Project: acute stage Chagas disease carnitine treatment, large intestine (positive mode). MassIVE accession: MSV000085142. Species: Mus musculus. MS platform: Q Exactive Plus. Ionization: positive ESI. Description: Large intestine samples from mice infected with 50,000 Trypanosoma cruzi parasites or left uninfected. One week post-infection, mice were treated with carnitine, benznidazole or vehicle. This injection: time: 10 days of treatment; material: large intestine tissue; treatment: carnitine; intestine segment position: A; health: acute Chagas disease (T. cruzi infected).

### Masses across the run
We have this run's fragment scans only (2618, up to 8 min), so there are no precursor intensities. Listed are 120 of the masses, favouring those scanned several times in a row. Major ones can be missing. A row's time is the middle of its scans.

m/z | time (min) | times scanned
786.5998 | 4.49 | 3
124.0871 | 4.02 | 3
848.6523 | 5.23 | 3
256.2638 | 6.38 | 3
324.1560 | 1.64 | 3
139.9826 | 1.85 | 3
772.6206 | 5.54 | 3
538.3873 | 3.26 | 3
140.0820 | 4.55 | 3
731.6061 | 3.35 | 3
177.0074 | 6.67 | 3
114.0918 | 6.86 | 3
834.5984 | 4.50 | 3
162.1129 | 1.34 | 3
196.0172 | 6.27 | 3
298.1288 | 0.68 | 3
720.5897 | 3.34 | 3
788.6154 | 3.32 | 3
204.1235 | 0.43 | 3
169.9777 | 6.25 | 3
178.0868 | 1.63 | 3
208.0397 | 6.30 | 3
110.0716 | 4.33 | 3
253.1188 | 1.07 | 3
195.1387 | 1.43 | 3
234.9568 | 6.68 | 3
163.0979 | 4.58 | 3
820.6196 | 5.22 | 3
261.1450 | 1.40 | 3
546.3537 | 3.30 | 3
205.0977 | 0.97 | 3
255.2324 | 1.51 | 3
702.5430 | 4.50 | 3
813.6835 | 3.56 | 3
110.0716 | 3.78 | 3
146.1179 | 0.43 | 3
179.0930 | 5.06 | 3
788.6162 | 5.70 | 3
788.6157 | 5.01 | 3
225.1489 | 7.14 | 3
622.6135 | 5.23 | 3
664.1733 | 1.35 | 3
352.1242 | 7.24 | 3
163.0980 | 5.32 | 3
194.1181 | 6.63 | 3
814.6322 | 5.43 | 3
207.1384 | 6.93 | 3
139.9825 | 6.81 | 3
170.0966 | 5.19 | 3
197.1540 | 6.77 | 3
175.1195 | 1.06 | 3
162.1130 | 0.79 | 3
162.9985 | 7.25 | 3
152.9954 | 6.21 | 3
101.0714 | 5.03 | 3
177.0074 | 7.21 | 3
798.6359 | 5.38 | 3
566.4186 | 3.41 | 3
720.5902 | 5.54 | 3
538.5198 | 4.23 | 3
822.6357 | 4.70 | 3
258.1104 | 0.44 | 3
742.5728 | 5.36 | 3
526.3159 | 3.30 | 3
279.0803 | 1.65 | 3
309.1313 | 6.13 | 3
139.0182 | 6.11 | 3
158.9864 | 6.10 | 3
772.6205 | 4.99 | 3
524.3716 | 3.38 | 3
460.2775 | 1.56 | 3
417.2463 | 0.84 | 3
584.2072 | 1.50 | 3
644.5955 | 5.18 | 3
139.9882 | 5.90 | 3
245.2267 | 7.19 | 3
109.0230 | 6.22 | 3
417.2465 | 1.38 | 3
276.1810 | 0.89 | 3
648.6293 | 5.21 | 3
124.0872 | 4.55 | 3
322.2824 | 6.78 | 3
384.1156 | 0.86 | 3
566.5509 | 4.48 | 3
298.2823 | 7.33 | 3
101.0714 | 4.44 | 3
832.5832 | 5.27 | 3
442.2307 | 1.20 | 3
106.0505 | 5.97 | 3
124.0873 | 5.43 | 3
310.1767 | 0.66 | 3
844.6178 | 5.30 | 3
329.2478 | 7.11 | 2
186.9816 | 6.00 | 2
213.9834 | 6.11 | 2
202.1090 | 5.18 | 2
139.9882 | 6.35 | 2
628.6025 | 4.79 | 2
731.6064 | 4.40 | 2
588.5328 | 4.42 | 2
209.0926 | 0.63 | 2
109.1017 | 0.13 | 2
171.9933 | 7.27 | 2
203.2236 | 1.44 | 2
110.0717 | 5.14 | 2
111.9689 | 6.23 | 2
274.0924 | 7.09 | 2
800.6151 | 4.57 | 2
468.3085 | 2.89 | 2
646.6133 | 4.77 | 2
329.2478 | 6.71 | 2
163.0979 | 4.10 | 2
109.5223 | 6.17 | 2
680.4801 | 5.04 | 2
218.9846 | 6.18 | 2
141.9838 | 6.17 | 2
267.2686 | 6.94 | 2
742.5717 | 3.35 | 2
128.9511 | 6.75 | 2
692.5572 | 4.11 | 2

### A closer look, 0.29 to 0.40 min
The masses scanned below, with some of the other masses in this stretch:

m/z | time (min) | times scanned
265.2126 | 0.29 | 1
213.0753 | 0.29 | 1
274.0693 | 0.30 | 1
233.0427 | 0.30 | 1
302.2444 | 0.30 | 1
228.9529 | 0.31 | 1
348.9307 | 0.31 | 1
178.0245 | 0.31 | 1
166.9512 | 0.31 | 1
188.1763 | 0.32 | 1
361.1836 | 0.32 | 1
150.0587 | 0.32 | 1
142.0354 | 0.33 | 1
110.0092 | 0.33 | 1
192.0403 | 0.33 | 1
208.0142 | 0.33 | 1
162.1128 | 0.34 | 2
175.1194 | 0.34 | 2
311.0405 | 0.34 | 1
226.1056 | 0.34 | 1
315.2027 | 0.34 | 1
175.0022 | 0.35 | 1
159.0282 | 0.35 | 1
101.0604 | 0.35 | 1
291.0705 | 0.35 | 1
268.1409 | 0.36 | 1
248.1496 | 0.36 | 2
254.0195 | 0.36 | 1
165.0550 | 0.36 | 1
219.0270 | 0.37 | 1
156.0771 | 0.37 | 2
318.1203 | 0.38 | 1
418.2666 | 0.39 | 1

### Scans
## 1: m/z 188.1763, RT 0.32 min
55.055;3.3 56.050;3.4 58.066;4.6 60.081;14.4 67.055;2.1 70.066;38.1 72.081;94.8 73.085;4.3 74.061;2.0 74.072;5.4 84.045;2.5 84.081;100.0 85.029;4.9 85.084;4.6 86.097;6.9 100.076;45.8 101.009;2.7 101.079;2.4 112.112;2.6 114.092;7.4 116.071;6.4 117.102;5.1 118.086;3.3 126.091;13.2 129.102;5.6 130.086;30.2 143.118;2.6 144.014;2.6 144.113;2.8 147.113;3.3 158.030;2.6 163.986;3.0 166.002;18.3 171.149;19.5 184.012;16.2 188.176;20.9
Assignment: Tentatively N1-Acetylspermidine, CC(=O)NCCCNCCCCN (C9H21N3O, [M+H]+). Class: Carboximidic acids and derivatives.
Ranked candidates for C9H21N3O [M+H]+: N1-Acetylspermidine, CC(=O)NCCCNCCCCN, p=63% | N8-Acetylspermidine, CC(=O)NCCCCNCCCN, p=5% | not listed, p=32%
Peak assignments: m/z 58.066 C3H8N+ | m/z 60.081 C3H10N+ | m/z 70.066 C4H8N+ | m/z 72.081 C4H10N+ | m/z 84.081 C5H10N+ | m/z 86.097 C5H12N+ | m/z 100.076 C5H10NO+ (loss of C4H12N2) | m/z 114.092 C6H12NO+ (loss of C3H10N2) | m/z 117.102 C5H13N2O+ (loss of C4H9N) | m/z 129.102 C6H13N2O+ (loss of C3H9N) | m/z 171.149 C9H19N2O+ (loss of NH3) | m/z 188.176 C9H22N3O+ (precursor)

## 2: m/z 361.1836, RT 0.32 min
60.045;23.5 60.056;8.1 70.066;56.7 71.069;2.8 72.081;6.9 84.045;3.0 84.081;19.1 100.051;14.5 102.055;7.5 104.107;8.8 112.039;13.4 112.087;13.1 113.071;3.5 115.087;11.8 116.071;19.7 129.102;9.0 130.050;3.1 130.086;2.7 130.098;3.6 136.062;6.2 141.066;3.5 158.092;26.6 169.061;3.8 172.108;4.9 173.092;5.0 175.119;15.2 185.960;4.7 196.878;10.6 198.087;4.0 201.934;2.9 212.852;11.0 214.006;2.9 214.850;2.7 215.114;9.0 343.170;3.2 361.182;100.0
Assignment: Best ion formula, uncertain: C13H25N6O6+.
Peak assignments: m/z 60.045 C2H6NO+ | m/z 70.066 C4H8N+ | m/z 72.081 C4H10N+ | m/z 84.045 C4H6NO+ | m/z 84.081 C5H10N+ | m/z 100.051 C3H6N3O+ | m/z 102.055 C4H8NO2+ | m/z 104.107 C5H14NO+ | m/z 112.039 C5H6NO2+ | m/z 112.087 C5H10N3+ | m/z 113.071 C5H9N2O+ | m/z 115.087 C5H11N2O+ | m/z 116.071 C5H10NO2+ | m/z 129.102 C6H13N2O+ | m/z 130.050 C5H8NO3+ | m/z 130.086 C6H12NO2+ | m/z 130.098 C5H12N3O+ | m/z 141.066 C6H9N2O2+ | m/z 158.092 C6H12N3O2+ | m/z 169.061 C7H9N2O3+ | m/z 172.108 C7H14N3O2+ | m/z 173.092 C7H13N2O3+ | m/z 175.119 C6H15N4O2+ | m/z 198.087 C8H12N3O3+ | m/z 215.114 C8H15N4O3+ | m/z 361.182 C13H25N6O6+ (precursor)

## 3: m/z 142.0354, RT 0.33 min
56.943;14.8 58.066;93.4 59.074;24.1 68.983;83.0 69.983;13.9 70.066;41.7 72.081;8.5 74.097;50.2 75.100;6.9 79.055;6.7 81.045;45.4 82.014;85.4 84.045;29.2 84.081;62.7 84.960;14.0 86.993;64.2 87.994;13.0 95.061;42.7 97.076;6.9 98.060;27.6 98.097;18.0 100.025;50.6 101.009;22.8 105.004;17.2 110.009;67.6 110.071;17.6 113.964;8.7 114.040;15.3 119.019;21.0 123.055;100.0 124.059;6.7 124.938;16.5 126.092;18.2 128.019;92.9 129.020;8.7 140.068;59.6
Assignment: Precursor loses CO to 114.040, CH4O to 110.009, C2H2O to 100.025, C2H4O2 to 82.014. No formula scored well. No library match.

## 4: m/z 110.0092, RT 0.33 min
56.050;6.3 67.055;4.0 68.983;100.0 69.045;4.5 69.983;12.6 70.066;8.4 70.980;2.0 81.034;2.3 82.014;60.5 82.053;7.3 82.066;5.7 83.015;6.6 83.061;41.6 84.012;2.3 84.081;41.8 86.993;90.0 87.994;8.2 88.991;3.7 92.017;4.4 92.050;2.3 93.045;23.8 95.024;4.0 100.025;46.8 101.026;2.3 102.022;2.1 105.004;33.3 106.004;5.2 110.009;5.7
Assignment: Reads as magnesium adduct ion (MgC3H4NO2+).

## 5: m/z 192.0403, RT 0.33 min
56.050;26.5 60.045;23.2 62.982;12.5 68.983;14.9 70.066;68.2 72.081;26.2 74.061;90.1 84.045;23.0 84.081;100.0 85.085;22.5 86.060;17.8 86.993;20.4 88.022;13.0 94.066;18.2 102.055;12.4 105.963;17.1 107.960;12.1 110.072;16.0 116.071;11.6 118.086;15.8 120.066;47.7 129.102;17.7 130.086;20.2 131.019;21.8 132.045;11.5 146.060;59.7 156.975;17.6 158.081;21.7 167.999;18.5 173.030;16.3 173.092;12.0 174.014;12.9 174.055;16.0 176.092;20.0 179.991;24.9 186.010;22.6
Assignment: Low-mass fragments fit 116.071 C5H10NO2+, 84.045 C4H6NO+, 60.045 C2H6NO+, 56.050 C3H6N+. Often a marker: 84.045 (glutamate or glutamine fragment); isomers are possible. No formula scored well. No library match.

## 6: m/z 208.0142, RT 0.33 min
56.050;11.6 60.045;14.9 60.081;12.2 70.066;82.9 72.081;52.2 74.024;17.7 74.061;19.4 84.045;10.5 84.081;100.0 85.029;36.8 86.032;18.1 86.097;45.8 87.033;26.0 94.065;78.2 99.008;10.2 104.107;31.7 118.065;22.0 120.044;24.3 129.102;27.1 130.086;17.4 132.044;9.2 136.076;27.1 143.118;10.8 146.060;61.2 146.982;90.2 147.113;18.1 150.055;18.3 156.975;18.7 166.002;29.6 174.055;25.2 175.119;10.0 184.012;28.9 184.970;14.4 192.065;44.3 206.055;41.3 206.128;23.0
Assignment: Low-mass fragments fit 99.008 C4H3O3+, 74.024 C2H4NO2+, 60.045 C2H6NO+, 56.050 C3H6N+. No formula scored well. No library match.

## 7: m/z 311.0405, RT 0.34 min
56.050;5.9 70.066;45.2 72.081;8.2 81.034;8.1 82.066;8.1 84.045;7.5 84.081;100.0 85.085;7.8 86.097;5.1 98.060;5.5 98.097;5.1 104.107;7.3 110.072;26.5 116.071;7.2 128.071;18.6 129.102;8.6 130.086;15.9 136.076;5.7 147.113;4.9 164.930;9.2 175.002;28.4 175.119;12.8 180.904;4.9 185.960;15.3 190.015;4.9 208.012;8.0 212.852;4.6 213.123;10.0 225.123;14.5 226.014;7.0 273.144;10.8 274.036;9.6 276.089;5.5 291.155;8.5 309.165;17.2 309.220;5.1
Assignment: Low-mass fragments fit 110.072 C5H8N3+, 104.107 C5H14NO+, 98.097 C6H12N+, 98.060 C5H8NO+, 86.097 C5H12N+, 84.081 C5H10N+, 84.045 C4H6NO+, 82.066 C5H8N+, 81.034 C5H5O+, 72.081 C4H10N+, 70.066 C4H8N+, 56.050 C3H6N+. Often a marker: 110.072 (histidine immonium), 84.081 (lysine or pipecolate immonium), 70.066 (proline immonium); isomers are possible. No formula scored well. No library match.

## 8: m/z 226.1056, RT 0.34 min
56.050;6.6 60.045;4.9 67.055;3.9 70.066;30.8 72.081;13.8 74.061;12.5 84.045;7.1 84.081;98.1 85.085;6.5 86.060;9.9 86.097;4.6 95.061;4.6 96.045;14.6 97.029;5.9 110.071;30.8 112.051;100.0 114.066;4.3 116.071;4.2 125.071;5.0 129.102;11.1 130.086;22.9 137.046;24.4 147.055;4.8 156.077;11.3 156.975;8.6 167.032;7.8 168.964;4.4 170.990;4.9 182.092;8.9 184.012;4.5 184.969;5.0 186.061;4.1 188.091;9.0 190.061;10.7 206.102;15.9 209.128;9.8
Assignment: Best ion formula, uncertain: C9H17NNaO4+. This scan alone may not settle the call.
Ranked candidates for C9H18NO4 [M+Na]+: Acetylcarnitine, CC(=O)OC(CC(=O)O)C[N+](C)(C)C, p=28% | not listed, p=72%
Peak assignments: m/z 56.050 C3H6N+ | m/z 60.045 C2H6NO+ | m/z 70.066 C4H8N+ | m/z 72.081 C4H10N+ | m/z 74.061 C3H8NO+ | m/z 84.045 C4H6NO+ | m/z 84.081 C5H10N+ | m/z 86.060 C4H8NO+ | m/z 86.097 C5H12N+ | m/z 96.045 C5H6NO+ | m/z 97.029 C5H5O2+ | m/z 116.071 C5H10NO2+ | m/z 130.086 C6H12NO2+ (loss of C3H5NaO2) | m/z 167.032 C6H8NaO4+ (loss of C3H9N) | m/z 188.091 C8H14NO4+ (loss of CH3Na)

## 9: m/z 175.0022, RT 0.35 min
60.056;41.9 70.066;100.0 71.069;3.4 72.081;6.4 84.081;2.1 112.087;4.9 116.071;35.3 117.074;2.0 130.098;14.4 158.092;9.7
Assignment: No formula scored well. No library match.

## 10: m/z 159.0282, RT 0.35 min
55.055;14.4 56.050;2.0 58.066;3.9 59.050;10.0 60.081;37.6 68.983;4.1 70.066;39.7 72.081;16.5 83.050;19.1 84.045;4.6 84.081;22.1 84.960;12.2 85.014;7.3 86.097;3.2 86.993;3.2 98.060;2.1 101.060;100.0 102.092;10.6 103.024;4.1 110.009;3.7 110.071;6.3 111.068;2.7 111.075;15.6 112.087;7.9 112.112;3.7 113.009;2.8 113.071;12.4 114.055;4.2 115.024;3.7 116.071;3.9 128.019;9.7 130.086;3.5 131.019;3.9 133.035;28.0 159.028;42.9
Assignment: Low-mass fragments fit 83.050 C5H7O+, 59.050 C3H7O+, 55.055 C4H7+. No formula scored well. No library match.

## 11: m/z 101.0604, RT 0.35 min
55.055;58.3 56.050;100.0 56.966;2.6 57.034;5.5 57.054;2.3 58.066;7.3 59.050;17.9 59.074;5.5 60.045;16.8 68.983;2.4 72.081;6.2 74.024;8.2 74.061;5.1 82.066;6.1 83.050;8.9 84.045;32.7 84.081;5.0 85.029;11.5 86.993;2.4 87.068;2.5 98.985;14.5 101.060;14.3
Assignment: C5H9O2+; most likely C5H8O2 as [M+H]+. No structure assigned.

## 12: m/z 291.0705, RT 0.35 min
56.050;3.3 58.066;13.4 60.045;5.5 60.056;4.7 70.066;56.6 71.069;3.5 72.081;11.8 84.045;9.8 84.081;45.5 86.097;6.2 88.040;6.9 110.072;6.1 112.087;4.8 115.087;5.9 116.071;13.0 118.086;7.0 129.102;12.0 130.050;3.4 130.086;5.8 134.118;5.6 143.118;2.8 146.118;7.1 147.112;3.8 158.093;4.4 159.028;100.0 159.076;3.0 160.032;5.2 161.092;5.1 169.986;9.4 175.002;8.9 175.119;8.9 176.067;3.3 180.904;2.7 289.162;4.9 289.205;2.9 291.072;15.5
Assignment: Tentatively Inosine, O=c1nc[nH]c2c1ncn2C1OC(CO)C(O)C1O (C10H12N4O5, [M+Na]+). Class: Purine nucleosides.
Ranked candidates for C10H12N4O5 [M+Na]+: Inosine, O=c1nc[nH]c2c1ncn2C1OC(CO)C(O)C1O, p=64% | 2-(hydroxymethyl)-5-(7H-purin-6-yloxy)oxolane-3,4-diol, OCC1OC(Oc2ncnc3nc[nH]c23)C(O)C1O, p=4% | not listed, p=32%
Peak assignments: m/z 58.066 C3H8N+ | m/z 60.045 C2H6NO+ | m/z 70.066 C4H8N+ | m/z 72.081 C4H10N+ | m/z 84.045 C4H6NO+ | m/z 84.081 C5H10N+ | m/z 88.040 C3H6NO2+ | m/z 110.072 C5H8N3+ | m/z 112.087 C5H10N3+ | m/z 116.071 C5H10NO2+ | m/z 159.028 C5H4N4NaO+ | m/z 291.072 C10H12N4NaO5+ (precursor)

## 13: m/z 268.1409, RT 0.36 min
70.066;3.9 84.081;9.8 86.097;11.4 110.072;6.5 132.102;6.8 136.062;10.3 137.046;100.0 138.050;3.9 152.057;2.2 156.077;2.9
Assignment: C11H18N5O3+; most likely C11H17N5O3 as [M+H]+. No structure assigned. Class: Carboxylic acids and derivatives.
Peak assignments: m/z 84.081 C5H10N+ | m/z 86.097 C5H12N+ | m/z 110.072 C5H8N3+ | m/z 132.102 C6H14NO2+ | m/z 136.062 C5H6N5+ | m/z 137.046 C5H5N4O+

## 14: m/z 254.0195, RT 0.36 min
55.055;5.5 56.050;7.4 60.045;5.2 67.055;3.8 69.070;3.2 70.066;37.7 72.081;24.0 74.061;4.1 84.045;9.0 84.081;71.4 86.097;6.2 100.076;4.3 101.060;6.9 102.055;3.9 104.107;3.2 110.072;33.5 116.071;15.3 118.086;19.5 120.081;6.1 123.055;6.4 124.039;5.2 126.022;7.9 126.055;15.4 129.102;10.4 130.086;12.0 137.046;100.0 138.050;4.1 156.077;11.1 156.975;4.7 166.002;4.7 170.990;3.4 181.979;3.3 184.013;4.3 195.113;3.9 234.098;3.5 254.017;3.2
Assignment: Low-mass fragments fit 60.045 C2H6NO+. No formula scored well. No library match.

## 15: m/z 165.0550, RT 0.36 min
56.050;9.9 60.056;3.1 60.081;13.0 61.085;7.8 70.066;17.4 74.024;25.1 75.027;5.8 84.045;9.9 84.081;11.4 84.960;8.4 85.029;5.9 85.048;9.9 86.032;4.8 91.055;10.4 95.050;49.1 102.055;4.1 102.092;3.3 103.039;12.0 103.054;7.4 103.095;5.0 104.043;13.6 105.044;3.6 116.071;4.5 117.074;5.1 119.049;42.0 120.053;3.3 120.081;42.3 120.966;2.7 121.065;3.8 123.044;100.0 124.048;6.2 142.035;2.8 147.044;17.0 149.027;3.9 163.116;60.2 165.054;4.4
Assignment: Precursor loses H2O to 147.044, C2H2O to 123.044, CH2O2 to 119.049, C2H2O3 to 91.055. Low-mass fragments fit 103.054 C8H7+, 95.050 C6H7O+, 91.055 C7H7+, 85.029 C4H5O2+, 84.045 C4H6NO+, 60.081 C3H10N+, 56.050 C3H6N+. No formula scored well. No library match.

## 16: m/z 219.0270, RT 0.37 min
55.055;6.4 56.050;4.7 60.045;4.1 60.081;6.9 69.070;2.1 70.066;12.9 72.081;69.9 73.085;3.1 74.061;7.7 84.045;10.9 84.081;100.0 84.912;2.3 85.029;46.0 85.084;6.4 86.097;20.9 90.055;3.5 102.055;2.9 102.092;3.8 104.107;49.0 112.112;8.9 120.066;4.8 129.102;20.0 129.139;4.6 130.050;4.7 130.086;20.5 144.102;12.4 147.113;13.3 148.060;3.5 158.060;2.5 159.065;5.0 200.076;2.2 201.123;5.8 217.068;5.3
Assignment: Low-mass fragments fit 85.029 C4H5O2+, 84.045 C4H6NO+, 74.061 C3H8NO+, 70.066 C4H8N+. Often a marker: 85.029 (the acylcarnitine marker); isomers are possible. No formula scored well. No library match.

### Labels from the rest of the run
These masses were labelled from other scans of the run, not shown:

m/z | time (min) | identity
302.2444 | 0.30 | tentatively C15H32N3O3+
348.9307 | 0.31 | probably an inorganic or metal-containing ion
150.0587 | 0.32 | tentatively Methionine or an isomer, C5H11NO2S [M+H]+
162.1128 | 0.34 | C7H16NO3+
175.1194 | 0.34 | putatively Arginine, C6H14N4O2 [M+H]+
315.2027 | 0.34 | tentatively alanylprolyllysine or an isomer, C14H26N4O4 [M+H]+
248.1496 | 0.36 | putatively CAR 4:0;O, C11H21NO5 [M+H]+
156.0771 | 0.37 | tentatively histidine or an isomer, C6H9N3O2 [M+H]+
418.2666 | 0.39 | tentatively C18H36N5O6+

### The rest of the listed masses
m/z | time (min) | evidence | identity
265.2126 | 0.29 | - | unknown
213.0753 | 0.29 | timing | probably [M+K]+ of the molecule that gives 175.1194 (putatively Arginine)
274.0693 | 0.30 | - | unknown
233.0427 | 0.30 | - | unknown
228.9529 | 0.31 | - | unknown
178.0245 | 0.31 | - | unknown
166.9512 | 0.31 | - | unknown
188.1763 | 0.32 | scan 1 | tentatively N1-Acetylspermidine, C9H21N3O [M+H]+
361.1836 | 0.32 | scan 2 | tentatively C13H25N6O6+
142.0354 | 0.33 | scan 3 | unknown
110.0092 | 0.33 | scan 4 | probably a magnesium adduct ion
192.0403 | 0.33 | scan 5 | unknown
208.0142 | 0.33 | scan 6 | unknown
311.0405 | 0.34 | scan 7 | unknown
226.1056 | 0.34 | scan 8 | tentatively C9H17NNaO4+
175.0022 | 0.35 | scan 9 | unknown
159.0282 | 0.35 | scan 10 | unknown
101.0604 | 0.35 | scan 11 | probably C5H8O2 [M+H]+
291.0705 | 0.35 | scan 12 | tentatively Inosine, C10H12N4O5 [M+Na]+
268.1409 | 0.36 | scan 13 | probably C11H17N5O3 [M+H]+
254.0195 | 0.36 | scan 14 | unknown
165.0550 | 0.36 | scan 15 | unknown
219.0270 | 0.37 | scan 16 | unknown
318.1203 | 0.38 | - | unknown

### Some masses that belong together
- At 0.34 min, 2 masses probably come from one molecule, putatively Arginine (C6H14N4O2): 175.1194 [M+H]+ and 213.0753 [M+K]+.